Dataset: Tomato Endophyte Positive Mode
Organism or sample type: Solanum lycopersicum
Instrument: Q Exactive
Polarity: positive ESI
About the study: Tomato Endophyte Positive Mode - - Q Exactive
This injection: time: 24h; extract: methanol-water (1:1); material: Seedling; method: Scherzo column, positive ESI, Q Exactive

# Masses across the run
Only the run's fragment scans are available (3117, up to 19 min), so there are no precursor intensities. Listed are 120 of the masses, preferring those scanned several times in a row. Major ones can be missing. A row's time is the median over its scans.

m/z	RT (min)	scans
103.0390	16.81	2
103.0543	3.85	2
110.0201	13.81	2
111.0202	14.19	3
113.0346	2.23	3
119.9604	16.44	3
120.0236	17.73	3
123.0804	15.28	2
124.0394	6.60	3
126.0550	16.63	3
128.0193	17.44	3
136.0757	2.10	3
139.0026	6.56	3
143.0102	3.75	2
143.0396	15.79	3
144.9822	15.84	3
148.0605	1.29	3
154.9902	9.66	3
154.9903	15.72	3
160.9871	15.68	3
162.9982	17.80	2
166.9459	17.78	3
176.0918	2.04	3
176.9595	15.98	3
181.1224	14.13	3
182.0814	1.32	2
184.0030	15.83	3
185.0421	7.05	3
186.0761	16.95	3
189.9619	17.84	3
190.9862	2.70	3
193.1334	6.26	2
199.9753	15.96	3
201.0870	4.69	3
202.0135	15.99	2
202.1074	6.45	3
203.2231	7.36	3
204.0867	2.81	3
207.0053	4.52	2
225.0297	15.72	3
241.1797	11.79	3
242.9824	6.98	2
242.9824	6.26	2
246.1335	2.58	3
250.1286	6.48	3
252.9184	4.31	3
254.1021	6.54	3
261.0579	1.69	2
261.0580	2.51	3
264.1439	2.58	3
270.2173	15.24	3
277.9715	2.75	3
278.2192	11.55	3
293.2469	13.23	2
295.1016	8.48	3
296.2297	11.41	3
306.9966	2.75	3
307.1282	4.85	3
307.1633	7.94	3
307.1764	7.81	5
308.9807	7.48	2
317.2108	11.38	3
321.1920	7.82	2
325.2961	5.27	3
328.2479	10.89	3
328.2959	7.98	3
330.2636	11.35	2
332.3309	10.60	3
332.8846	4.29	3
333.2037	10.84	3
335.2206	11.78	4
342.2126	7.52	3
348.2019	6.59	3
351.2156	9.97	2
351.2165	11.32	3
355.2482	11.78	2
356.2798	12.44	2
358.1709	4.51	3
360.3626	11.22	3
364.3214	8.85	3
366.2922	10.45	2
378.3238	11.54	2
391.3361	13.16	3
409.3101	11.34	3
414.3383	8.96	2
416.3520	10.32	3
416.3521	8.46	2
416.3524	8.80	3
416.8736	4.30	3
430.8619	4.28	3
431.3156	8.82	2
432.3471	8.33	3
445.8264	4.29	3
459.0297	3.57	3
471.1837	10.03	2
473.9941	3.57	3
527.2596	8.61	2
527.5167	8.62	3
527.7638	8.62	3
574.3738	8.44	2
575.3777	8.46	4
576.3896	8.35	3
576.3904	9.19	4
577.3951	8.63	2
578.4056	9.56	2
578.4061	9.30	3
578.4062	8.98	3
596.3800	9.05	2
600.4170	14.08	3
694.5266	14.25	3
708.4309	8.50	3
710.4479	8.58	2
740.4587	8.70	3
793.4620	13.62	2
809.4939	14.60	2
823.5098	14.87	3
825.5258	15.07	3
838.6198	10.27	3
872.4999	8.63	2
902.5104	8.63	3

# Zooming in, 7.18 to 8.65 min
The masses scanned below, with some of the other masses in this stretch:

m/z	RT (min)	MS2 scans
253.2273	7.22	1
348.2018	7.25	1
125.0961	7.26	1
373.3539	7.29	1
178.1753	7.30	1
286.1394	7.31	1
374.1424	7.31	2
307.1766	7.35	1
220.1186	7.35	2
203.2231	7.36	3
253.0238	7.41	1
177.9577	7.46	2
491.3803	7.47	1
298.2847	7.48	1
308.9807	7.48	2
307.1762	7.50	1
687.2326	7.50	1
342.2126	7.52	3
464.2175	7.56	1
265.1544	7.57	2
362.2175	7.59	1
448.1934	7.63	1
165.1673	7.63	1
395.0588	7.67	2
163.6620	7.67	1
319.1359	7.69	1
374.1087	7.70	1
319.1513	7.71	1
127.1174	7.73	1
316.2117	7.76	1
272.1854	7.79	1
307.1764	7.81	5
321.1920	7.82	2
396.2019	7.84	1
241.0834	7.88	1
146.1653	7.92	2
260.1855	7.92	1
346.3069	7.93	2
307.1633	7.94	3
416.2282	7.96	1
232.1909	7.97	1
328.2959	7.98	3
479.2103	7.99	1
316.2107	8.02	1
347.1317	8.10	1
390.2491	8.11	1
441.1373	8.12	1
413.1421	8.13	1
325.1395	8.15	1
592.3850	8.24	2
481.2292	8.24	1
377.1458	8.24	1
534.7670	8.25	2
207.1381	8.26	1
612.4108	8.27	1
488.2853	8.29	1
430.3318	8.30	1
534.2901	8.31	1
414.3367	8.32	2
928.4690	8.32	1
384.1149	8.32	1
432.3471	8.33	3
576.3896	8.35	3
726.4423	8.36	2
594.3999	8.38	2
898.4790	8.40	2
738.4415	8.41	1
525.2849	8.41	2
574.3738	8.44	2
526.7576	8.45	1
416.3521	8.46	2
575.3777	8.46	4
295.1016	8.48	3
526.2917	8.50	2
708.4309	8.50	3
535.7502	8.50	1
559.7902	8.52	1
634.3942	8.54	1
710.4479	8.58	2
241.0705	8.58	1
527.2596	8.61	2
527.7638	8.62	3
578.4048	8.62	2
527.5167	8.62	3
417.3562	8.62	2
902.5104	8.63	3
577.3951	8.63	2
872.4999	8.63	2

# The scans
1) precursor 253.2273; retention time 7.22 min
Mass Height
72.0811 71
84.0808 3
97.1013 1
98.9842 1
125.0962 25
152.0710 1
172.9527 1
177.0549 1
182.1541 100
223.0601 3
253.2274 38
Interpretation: Ion formula C15H29N2O+; adduct and structure open. Estimated probability 0.97.
Peaks: 253.2274: precursor; 182.1541: C11H20NO+; 125.0962: C8H13O+; 72.0811: C4H10N+

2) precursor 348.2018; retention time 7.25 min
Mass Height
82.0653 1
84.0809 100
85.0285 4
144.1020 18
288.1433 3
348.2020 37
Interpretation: Formula only (level 4): ion C16H30NO7+; adduct uncertain.
Peaks: 348.2020: precursor; 85.0285: C4H5O2+

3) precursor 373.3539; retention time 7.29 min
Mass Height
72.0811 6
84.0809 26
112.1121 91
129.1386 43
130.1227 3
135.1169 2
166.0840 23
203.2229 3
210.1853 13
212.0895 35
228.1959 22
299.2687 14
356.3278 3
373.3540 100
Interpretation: Ion C20H45N4O2+, likely [M+H]+ of C20H44N4O2; structure open. Estimated probability 0.99. Class: Fatty Acyls.
Chance of each structure for C20H44N4O2 [M+H]+: CCCCCC(O)CCCC(=O)NCCCNCCCCNCCCN (in silico) 0.09; CCCCCCC(O)CCC(=O)NCCCNCCCCNCCCN (in silico) 0.06; something else 0.85
Peaks: 373.3540: precursor; 299.2687: C17H35N2O2+; 228.1959: C13H26NO2+; 129.1386: C7H17N2+; 112.1121: C7H14N+; 84.0809: C5H10N+; 72.0811: C4H10N+

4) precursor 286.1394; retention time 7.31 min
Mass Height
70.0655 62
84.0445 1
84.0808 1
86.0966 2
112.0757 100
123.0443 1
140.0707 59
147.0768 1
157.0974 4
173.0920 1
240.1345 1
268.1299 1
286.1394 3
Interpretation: Ion C12H20N3O5+, likely [M+H]+ of C12H19N3O5; structure open. Estimated probability 1.00. Class: Carboxylic acids and derivatives.
Chance of each structure for C12H19N3O5 [M+H]+: CC(=O)N1CCCC1C(=O)NC(CCC(N)=O)C(=O)O (in silico) 0.15; something else 0.85
Peaks: 286.1394: precursor; 157.0974: C7H13N2O2+; 140.0707: C7H10NO2+; 112.0757: C6H10NO+; 70.0655: C4H8N+

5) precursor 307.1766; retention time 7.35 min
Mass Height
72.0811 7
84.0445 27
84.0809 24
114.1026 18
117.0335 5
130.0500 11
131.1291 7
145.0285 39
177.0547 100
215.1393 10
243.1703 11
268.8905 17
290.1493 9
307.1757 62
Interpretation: Ion formula C15H23N4O3+; adduct and structure open. Estimated probability 1.00. Class: Cinnamic acids and derivatives.
Peaks: 307.1757: precursor; 290.1493: C15H20N3O3+; 215.1393: C10H19N2O3+; 177.0547: C10H9O3+; 145.0285: C9H5O2+; 131.1291: C5H15N4+; 130.0500: C5H8NO3+; 117.0335: C8H5O+; 114.1026: C5H12N3+; 84.0809: C5H10N+; 84.0445: C4H6NO+; 72.0811: C4H10N+

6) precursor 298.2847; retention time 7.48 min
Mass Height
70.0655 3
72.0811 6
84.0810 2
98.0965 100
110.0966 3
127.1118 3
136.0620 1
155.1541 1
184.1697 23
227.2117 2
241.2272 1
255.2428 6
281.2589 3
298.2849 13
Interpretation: The ion is best explained as C17H36N3O+.
Peaks: 298.2849: precursor; 255.2428: C15H31N2O+; 184.1697: C11H22NO+; 98.0965: C6H12N+; 72.0811: C4H10N+

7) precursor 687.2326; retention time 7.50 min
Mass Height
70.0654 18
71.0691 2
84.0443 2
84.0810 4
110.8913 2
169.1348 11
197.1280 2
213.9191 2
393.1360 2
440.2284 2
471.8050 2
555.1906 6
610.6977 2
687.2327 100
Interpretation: Neutral losses: C5H8O4 to 555.1906. By mass alone: 84.0810 C5H10N+, 84.0443 C4H6NO+, 70.0654 C4H8N+. No formula scored well. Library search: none.

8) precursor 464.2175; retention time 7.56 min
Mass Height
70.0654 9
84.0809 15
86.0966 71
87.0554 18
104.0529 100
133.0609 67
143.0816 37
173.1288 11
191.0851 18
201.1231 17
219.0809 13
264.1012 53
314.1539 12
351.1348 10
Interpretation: Ion C18H34N5O7S+, likely [M+H]+ of C18H33N5O7S; structure open. Estimated probability 0.98. Class: Polypeptides.
Chance of each structure for C18H33N5O7S [M+H]+: CCC(C)C(N)C(=O)NC(CO)C(=O)NC(CCSC)C(=O)NC(CC(N)=O)C(=O)O (in silico) 0.13; something else 0.87
Peaks: 314.1539: C14H24N3O3S+; 264.1012: C9H18N3O4S+; 201.1231: C9H17N2O3+; 173.1288: C8H17N2O2+; 143.0816: C6H11N2O2+; 133.0609: C4H9N2O3+; 104.0529: C4H10NS+; 87.0554: C3H7N2O+; 86.0966: C5H12N+; 84.0809: C5H10N+; 70.0654: C4H8N+

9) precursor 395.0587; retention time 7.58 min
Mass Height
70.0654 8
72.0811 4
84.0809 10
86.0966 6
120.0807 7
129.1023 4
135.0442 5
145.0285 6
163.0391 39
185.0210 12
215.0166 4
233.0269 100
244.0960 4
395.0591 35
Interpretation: Tentatively 2-O-caffeoylglucaric acid, O=C(C=Cc1ccc(O)c(O)c1)OC(C(=O)O)C(O)C(O)C(O)C(=O)O or a related isomer (C15H16O11, [M+Na]+). Estimated probability 0.52. Class: Organooxygen compounds.
Chance of each structure for C15H16O11 [M+Na]+: 2-O-caffeoylglucaric acid, O=C(C=Cc1ccc(O)c(O)c1)OC(C(=O)O)C(O)C(O)C(O)C(=O)O 0.39; O=C(C=Cc1ccc(O)c(O)c1)OC(=O)C(O)C(O)C(O)C(O)C(=O)O 0.04; something else 0.57
Peaks: 395.0591: precursor; 233.0269: C6H10NaO8+; 215.0166: C6H8NaO7+; 185.0210: C9H6NaO3+; 163.0391: C9H7O3+; 145.0285: C9H5O2+; 135.0442: C8H7O2+

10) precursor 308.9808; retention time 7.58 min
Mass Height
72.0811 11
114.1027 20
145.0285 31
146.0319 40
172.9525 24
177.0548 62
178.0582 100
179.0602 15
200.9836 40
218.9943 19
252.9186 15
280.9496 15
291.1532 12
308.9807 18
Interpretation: Neutral losses: C2H4 to 280.9496, C4H8 to 252.9186. By mass alone: 72.0811 C4H10N+. No formula scored well. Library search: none.

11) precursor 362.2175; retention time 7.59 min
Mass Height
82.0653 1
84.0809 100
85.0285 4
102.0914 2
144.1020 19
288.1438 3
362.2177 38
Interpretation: The ion is best explained as C17H32NO7+.

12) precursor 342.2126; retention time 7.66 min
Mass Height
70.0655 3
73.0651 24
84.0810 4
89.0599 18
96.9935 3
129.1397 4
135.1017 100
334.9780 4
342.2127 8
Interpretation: Tentative composition C14H32NO8+. Estimated probability 0.51.
Peaks: 342.2127: precursor; 135.1017: C6H15O3+; 89.0599: C4H9O2+; 73.0651: C4H9O+

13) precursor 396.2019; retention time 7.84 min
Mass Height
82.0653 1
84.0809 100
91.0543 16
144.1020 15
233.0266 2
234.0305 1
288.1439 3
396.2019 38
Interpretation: Tentative composition C20H30NO7+. Estimated probability 0.72.
Peaks: 396.2019: precursor; 144.1020: C7H14NO2+; 91.0543: C7H7+; 84.0809: C5H10N+

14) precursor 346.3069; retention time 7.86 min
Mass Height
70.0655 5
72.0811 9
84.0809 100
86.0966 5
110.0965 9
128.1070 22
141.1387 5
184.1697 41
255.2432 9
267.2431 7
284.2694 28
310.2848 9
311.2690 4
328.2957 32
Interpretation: Ion C18H40N3O3+, likely [M+H]+ of C18H39N3O3; structure open. Estimated probability 0.71.
Peaks: 328.2957: C18H38N3O2+; 311.2690: C18H35N2O2+; 310.2848: C18H36N3O+; 284.2694: C16H34N3O+; 267.2431: C16H31N2O+; 255.2432: C15H31N2O+; 184.1697: C11H22NO+; 141.1387: C8H17N2+; 128.1070: C7H14NO+; 110.0965: C7H12N+; 86.0966: C5H12N+; 84.0809: C5H10N+; 72.0811: C4H10N+; 70.0655: C4H8N+

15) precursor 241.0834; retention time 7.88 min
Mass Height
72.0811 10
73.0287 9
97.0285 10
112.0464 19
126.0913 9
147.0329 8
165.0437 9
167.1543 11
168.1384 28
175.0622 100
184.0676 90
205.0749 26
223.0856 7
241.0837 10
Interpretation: By mass alone: 126.0913 C7H12NO+, 97.0285 C5H5O2+, 73.0287 C3H5O2+, 72.0811 C4H10N+. No formula scored well. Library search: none.

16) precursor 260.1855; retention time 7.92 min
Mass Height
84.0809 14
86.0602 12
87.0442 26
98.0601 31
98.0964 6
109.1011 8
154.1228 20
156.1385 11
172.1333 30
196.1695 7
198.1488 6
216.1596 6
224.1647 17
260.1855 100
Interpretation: Ion formula C13H26NO4+; adduct and structure open. Estimated probability 0.99. Class: Carboxylic acids and derivatives.
Peaks: 260.1855: precursor; 224.1647: C13H22NO2+; 216.1596: C11H22NO3+; 198.1488: C11H20NO2+; 196.1695: C12H22NO+; 172.1333: C9H18NO2+; 156.1385: C9H18NO+; 154.1228: C9H16NO+; 109.1011: C8H13+; 98.0964: C6H12N+; 98.0601: C5H8NO+; 87.0442: C4H7O2+; 86.0602: C4H8NO+; 84.0809: C5H10N+

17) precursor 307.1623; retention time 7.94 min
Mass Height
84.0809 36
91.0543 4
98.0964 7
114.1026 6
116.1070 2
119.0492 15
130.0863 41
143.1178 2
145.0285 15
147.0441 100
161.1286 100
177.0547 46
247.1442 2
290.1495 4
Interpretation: Tentative composition C14H24N2NaO4+. Another ion of the same compound would help confirm this. Estimated probability 0.52.
Peaks: 161.1286: C7H17N2O2+; 147.0441: C9H7O2+; 145.0285: C9H5O2+; 130.0863: C6H12NO2+; 119.0492: C8H7O+; 98.0964: C6H12N+; 91.0543: C7H7+; 84.0809: C5H10N+

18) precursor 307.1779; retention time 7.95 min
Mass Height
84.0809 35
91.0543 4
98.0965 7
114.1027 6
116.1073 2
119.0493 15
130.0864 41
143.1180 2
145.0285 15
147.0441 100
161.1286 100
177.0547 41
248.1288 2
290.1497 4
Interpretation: Tentatively Feruloyl agmatine, COc1cc(C=CC(=O)NCCCCNC(=N)N)ccc1O (C15H22N4O3, [M+H]+). Estimated probability 0.67.
Chance of each structure for C15H22N4O3 [M+H]+: Feruloyl agmatine, COc1cc(C=CC(=O)NCCCCNC(=N)N)ccc1O 0.67; COc1cc(C=CC(=O)NC(N)=NCCCCN)ccc1O 0.06; something else 0.27
Peaks: 177.0547: C10H9O3+; 161.1286: C7H17N2O2+; 147.0441: C9H7O2+; 145.0285: C9H5O2+; 130.0864: C6H12NO2+; 119.0493: C8H7O+; 114.1027: C5H12N3+; 98.0965: C6H12N+; 84.0809: C5H10N+

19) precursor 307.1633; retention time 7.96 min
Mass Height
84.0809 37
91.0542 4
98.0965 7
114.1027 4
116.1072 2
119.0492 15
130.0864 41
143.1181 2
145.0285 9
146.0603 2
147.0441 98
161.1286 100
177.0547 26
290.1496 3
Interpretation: Tentative composition C14H24N2NaO4+. Another ion of the same compound would help confirm this. Estimated probability 0.51.
Peaks: 161.1286: C7H17N2O2+; 147.0441: C9H7O2+; 145.0285: C9H5O2+; 130.0864: C6H12NO2+; 119.0492: C8H7O+; 98.0965: C6H12N+; 91.0542: C7H7+; 84.0809: C5H10N+

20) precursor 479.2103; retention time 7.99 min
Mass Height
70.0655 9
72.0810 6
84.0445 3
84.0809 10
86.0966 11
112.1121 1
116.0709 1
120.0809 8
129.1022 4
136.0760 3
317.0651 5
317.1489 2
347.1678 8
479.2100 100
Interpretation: Neutral losses: C5H8O4 to 347.1678. By mass alone: 136.0760 C8H10NO+, 129.1022 C6H13N2O+, 120.0809 C8H10N+, 116.0709 C5H10NO2+, 112.1121 C7H14N+, 86.0966 C5H12N+, 84.0809 C5H10N+, 84.0445 C4H6NO+, 72.0810 C4H10N+, 70.0655 C4H8N+. No formula scored well. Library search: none.

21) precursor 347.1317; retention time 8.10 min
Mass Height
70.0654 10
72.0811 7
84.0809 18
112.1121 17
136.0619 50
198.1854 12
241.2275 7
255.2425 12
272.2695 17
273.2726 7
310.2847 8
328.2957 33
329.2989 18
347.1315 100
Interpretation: By mass alone: 136.0619 C5H6N5+, 112.1121 C7H14N+, 84.0809 C5H10N+, 72.0811 C4H10N+, 70.0654 C4H8N+. No formula scored well. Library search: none.

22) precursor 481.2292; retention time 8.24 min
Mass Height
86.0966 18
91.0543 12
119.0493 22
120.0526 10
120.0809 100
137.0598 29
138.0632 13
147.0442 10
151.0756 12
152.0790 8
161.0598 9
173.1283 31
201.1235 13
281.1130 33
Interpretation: By mass alone: 120.0809 C8H10N+, 91.0543 C7H7+, 86.0966 C5H12N+. Tentative formulas, best first: C22H33N4O8+, score 0.13. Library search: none.

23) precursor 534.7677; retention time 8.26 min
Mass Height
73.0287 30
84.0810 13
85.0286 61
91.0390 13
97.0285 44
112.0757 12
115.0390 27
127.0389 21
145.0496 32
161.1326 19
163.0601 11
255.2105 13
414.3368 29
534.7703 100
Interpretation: By mass alone: 161.1326 C12H17+, 145.0496 C6H9O4+, 127.0389 C6H7O3+, 115.0390 C5H7O3+, 112.0757 C6H10NO+, 97.0285 C5H5O2+, 91.0390 C3H7O3+, 85.0286 C4H5O2+, 84.0810 C5H10N+, 73.0287 C3H5O2+. No formula scored well. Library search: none.

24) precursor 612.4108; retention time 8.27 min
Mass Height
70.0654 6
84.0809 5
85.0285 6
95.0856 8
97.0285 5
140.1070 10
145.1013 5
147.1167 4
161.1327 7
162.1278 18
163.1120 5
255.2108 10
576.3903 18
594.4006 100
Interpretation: Tentative composition C33H58NO9+. Estimated probability 0.67.
Peaks: 594.4006: C33H56NO8+; 576.3903: C33H54NO7+; 255.2108: C19H27+; 163.1120: C11H15O+; 162.1278: C11H16N+; 161.1327: C12H17+; 147.1167: C11H15+; 145.1013: C11H13+; 140.1070: C8H14NO+; 97.0285: C5H5O2+; 95.0856: C7H11+; 85.0285: C4H5O2+; 84.0809: C5H10N+; 70.0654: C4H8N+

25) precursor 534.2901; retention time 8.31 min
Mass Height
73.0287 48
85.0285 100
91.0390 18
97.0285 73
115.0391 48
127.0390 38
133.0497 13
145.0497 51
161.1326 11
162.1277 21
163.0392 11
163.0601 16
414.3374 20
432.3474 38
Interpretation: Ion formula C25H44NO11+; adduct and structure open. Estimated probability 0.97.
Peaks: 163.0601: C6H11O5+; 163.0392: C9H7O3+; 162.1277: C11H16N+; 161.1326: C12H17+; 145.0497: C6H9O4+; 133.0497: C5H9O4+; 127.0390: C6H7O3+; 115.0391: C5H7O3+; 97.0285: C5H5O2+; 91.0390: C3H7O3+; 85.0285: C4H5O2+; 73.0287: C3H5O2+

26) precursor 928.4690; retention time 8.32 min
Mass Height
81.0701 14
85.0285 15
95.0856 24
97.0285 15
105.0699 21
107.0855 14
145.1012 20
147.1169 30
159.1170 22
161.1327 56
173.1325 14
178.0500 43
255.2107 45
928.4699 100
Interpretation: By mass alone: 173.1325 C13H17+, 161.1327 C12H17+, 159.1170 C12H15+, 147.1169 C11H15+, 145.1012 C11H13+, 107.0855 C8H11+, 105.0699 C8H9+, 97.0285 C5H5O2+, 95.0856 C7H11+, 85.0285 C4H5O2+, 81.0701 C6H9+. No formula scored well. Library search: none.

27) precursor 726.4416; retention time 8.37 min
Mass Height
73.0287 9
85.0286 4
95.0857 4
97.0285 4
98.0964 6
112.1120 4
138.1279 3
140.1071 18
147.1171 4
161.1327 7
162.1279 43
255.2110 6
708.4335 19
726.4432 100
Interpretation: Ion C38H64NO12+, likely [M+H]+ of C38H63NO12; structure open. Estimated probability 0.83. Class: Steroids and steroid derivatives.
Peaks: 726.4432: precursor; 708.4335: C38H62NO11+; 255.2110: C19H27+; 162.1279: C11H16N+; 161.1327: C12H17+; 147.1171: C11H15+; 140.1071: C8H14NO+; 138.1279: C9H16N+; 112.1120: C7H14N+; 98.0964: C6H12N+; 97.0285: C5H5O2+; 95.0857: C7H11+; 85.0286: C4H5O2+; 73.0287: C3H5O2+

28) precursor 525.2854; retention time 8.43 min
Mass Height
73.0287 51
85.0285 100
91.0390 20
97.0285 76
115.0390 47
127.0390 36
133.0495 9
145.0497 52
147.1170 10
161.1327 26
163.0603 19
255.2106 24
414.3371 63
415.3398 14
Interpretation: By mass alone: 163.0603 C6H11O5+, 161.1327 C12H17+, 147.1170 C11H15+, 145.0497 C6H9O4+, 127.0390 C6H7O3+, 115.0390 C5H7O3+, 97.0285 C5H5O2+, 91.0390 C3H7O3+, 85.0285 C4H5O2+, 73.0287 C3H5O2+. No formula scored well. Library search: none.

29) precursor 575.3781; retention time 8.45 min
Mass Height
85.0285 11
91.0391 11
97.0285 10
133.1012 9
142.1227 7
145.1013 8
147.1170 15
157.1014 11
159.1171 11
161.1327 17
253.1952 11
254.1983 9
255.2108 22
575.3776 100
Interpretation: By mass alone: 161.1327 C12H17+, 159.1171 C12H15+, 157.1014 C12H13+, 147.1170 C11H15+, 145.1013 C11H13+, 142.1227 C8H16NO+, 133.1012 C10H13+, 97.0285 C5H5O2+, 91.0391 C3H7O3+, 85.0285 C4H5O2+. No formula scored well. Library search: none.

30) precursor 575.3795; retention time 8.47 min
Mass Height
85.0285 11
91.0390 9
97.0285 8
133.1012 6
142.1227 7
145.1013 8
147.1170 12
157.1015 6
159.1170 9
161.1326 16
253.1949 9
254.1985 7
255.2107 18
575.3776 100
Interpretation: By mass alone: 161.1326 C12H17+, 159.1170 C12H15+, 157.1015 C12H13+, 147.1170 C11H15+, 145.1013 C11H13+, 142.1227 C8H16NO+, 133.1012 C10H13+, 97.0285 C5H5O2+, 91.0390 C3H7O3+, 85.0285 C4H5O2+. No formula scored well. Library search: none.

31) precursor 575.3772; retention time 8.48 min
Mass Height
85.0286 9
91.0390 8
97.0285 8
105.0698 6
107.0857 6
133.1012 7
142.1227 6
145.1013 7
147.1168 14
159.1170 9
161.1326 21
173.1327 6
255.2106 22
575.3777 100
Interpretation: By mass alone: 173.1327 C13H17+, 161.1326 C12H17+, 159.1170 C12H15+, 147.1168 C11H15+, 145.1013 C11H13+, 142.1227 C8H16NO+, 133.1012 C10H13+, 107.0857 C8H11+, 105.0698 C8H9+, 97.0285 C5H5O2+, 91.0390 C3H7O3+, 85.0286 C4H5O2+. No formula scored well. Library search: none.

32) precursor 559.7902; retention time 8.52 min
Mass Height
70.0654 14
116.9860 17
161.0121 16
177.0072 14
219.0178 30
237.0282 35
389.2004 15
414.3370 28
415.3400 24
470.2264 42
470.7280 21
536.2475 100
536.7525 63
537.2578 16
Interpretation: By mass alone: 70.0654 C4H8N+. No formula scored well. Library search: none.

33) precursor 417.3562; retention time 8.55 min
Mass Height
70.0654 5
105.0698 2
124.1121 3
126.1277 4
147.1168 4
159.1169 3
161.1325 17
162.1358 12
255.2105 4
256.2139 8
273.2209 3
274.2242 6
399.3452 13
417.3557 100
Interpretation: Neutral losses: H2O to 399.3452. By mass alone: 161.1325 C12H17+, 159.1169 C12H15+, 147.1168 C11H15+, 126.1277 C8H16N+, 124.1121 C8H14N+, 105.0698 C8H9+, 70.0654 C4H8N+. No formula scored well. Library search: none.

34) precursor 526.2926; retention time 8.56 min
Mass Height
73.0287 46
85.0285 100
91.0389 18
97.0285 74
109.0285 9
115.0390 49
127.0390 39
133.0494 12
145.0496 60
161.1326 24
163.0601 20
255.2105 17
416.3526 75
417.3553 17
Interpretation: By mass alone: 161.1326 C12H17+, 127.0390 C6H7O3+, 115.0390 C5H7O3+, 109.0285 C6H5O2+, 97.0285 C5H5O2+, 91.0389 C3H7O3+, 85.0285 C4H5O2+, 73.0287 C3H5O2+. No formula scored well. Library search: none.

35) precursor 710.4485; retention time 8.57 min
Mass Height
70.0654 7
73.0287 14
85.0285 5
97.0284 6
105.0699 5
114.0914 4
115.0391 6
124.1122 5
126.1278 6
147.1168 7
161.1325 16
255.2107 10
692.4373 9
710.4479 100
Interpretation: Tentatively CC1CCC2(NC1)OC1CC3C4CCC5CC(OC6OC(CO)C(OC7OCC(O)C(O)C7O)C(O)C6O)CCC5(C)C4CCC3(C)C1C2C or a related isomer (C38H63NO11, [M+H]+). Estimated probability 0.51. Class: Steroids and steroid derivatives.
Chance of each structure for C38H63NO11 [M+H]+: CC1CCC2(NC1)OC1CC3C4CCC5CC(OC6OC(CO)C(OC7OCC(O)C(O)C7O)C(O)C6O)CCC5(C)C4CCC3(C)C1C2C 0.33; CC1CCC2(NC1)OC1CC3C4CCC5CC(OC6OC(CO)C(O)C(OC7OCC(O)C(O)C7O)C6O)CCC5(C)C4CCC3(C)C1C2C 0.04; CC1CCC2(NC1)OC1CC3C4CCC5CC(OC6OC(COC7OCC(O)C(O)C7O)C(O)C(O)C6O)CCC5(C)C4CCC3(C)C1C2C 0.03; something else 0.60
Peaks: 710.4479: precursor; 692.4373: C38H62NO10+; 255.2107: C19H27+; 161.1325: C12H17+; 147.1168: C11H15+; 126.1278: C8H16N+; 124.1122: C8H14N+; 115.0391: C5H7O3+; 114.0914: C6H12NO+; 105.0699: C8H9+; 97.0284: C5H5O2+; 85.0285: C4H5O2+; 73.0287: C3H5O2+; 70.0654: C4H8N+

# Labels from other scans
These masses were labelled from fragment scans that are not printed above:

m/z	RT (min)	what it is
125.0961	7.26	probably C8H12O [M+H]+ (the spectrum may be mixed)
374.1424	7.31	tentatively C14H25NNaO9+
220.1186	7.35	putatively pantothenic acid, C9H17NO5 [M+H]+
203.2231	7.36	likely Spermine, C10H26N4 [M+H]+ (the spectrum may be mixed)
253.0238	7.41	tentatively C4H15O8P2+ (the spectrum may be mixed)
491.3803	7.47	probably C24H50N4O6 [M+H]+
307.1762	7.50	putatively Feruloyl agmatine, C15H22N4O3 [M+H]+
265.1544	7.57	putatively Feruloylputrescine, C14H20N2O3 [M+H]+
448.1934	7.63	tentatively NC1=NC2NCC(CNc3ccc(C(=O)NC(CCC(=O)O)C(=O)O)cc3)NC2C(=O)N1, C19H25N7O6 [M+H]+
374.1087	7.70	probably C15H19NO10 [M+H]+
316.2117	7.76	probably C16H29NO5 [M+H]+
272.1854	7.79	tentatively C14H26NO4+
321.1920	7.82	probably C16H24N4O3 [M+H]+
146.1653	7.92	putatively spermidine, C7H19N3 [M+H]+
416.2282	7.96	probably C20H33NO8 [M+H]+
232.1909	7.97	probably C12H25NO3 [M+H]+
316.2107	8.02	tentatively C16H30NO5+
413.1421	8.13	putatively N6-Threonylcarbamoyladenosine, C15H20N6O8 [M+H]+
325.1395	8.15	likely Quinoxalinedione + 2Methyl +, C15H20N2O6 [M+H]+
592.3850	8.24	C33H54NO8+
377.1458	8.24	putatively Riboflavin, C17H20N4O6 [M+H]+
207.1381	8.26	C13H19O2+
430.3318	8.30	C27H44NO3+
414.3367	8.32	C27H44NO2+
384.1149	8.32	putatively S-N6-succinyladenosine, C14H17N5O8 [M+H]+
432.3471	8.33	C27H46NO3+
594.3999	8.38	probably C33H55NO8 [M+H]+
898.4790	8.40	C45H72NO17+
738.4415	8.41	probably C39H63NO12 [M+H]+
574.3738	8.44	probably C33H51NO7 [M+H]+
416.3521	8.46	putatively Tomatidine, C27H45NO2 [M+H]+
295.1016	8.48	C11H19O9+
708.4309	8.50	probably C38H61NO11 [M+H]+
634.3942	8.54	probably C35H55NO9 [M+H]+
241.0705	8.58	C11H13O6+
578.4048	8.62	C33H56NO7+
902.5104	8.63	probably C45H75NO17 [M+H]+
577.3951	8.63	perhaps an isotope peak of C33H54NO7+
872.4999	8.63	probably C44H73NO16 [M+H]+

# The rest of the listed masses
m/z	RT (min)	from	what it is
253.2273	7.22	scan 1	C15H29N2O+
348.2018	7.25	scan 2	C16H30NO7+
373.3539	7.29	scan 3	probably C20H44N4O2 [M+H]+
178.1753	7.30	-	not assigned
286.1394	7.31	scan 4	probably C12H19N3O5 [M+H]+
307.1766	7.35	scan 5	C15H23N4O3+
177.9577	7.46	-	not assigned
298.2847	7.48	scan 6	C17H36N3O+
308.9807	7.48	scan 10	not assigned
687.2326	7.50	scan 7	not assigned
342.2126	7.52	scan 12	tentatively C14H32NO8+
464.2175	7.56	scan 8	probably C18H33N5O7S [M+H]+
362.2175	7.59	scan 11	C17H32NO7+
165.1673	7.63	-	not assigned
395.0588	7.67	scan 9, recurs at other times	tentatively 2-O-caffeoylglucaric acid or an isomer, C15H16O11 [M+Na]+ (perhaps background, or a peak's tail)
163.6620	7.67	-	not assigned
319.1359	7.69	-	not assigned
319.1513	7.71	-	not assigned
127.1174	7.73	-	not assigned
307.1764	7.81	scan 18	tentatively Feruloyl agmatine, C15H22N4O3 [M+H]+
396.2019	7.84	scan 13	tentatively C20H30NO7+
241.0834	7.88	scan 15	not assigned
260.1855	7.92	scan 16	C13H26NO4+
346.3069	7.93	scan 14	probably C18H39N3O3 [M+H]+
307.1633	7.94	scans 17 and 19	tentatively C14H24N2NaO4+
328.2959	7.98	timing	probably [M+H-H2O]+ of the molecule that gives 346.3069 (C18H39N3O3)
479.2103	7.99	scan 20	not assigned
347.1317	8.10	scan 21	not assigned
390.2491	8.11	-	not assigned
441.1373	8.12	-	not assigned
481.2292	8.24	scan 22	not assigned
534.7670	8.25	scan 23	not assigned
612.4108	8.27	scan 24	tentatively C33H58NO9+
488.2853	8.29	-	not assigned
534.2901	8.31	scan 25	C25H44NO11+
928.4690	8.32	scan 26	not assigned
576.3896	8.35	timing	probably [M+H-H2O]+ of the molecule that gives 594.3999 (C33H55NO8)
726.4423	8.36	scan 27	probably C38H63NO12 [M+H]+
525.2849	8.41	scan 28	not assigned
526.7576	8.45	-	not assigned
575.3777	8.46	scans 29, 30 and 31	not assigned
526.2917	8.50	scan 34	not assigned
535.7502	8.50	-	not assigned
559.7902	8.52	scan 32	not assigned
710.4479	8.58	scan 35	tentatively CC1CCC2(NC1)OC1CC3C4CCC5CC(OC6OC(CO)C(OC7OCC(O)C(O)C7O)C(O)C6O)CCC5(C)C4CCC3(C)C1C2C or an isomer, C38H63NO11 [M+H]+
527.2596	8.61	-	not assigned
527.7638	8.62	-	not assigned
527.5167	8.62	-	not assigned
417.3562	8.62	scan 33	not assigned

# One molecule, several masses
- At 7.93 min, 2 masses probably come from one molecule, C18H39N3O3: 346.3069 [M+H]+ and 328.2959 [M+H-H2O]+.
- At 8.38 min, 2 masses probably come from one molecule, C33H55NO8: 594.3999 [M+H]+ and 576.3896 [M+H-H2O]+.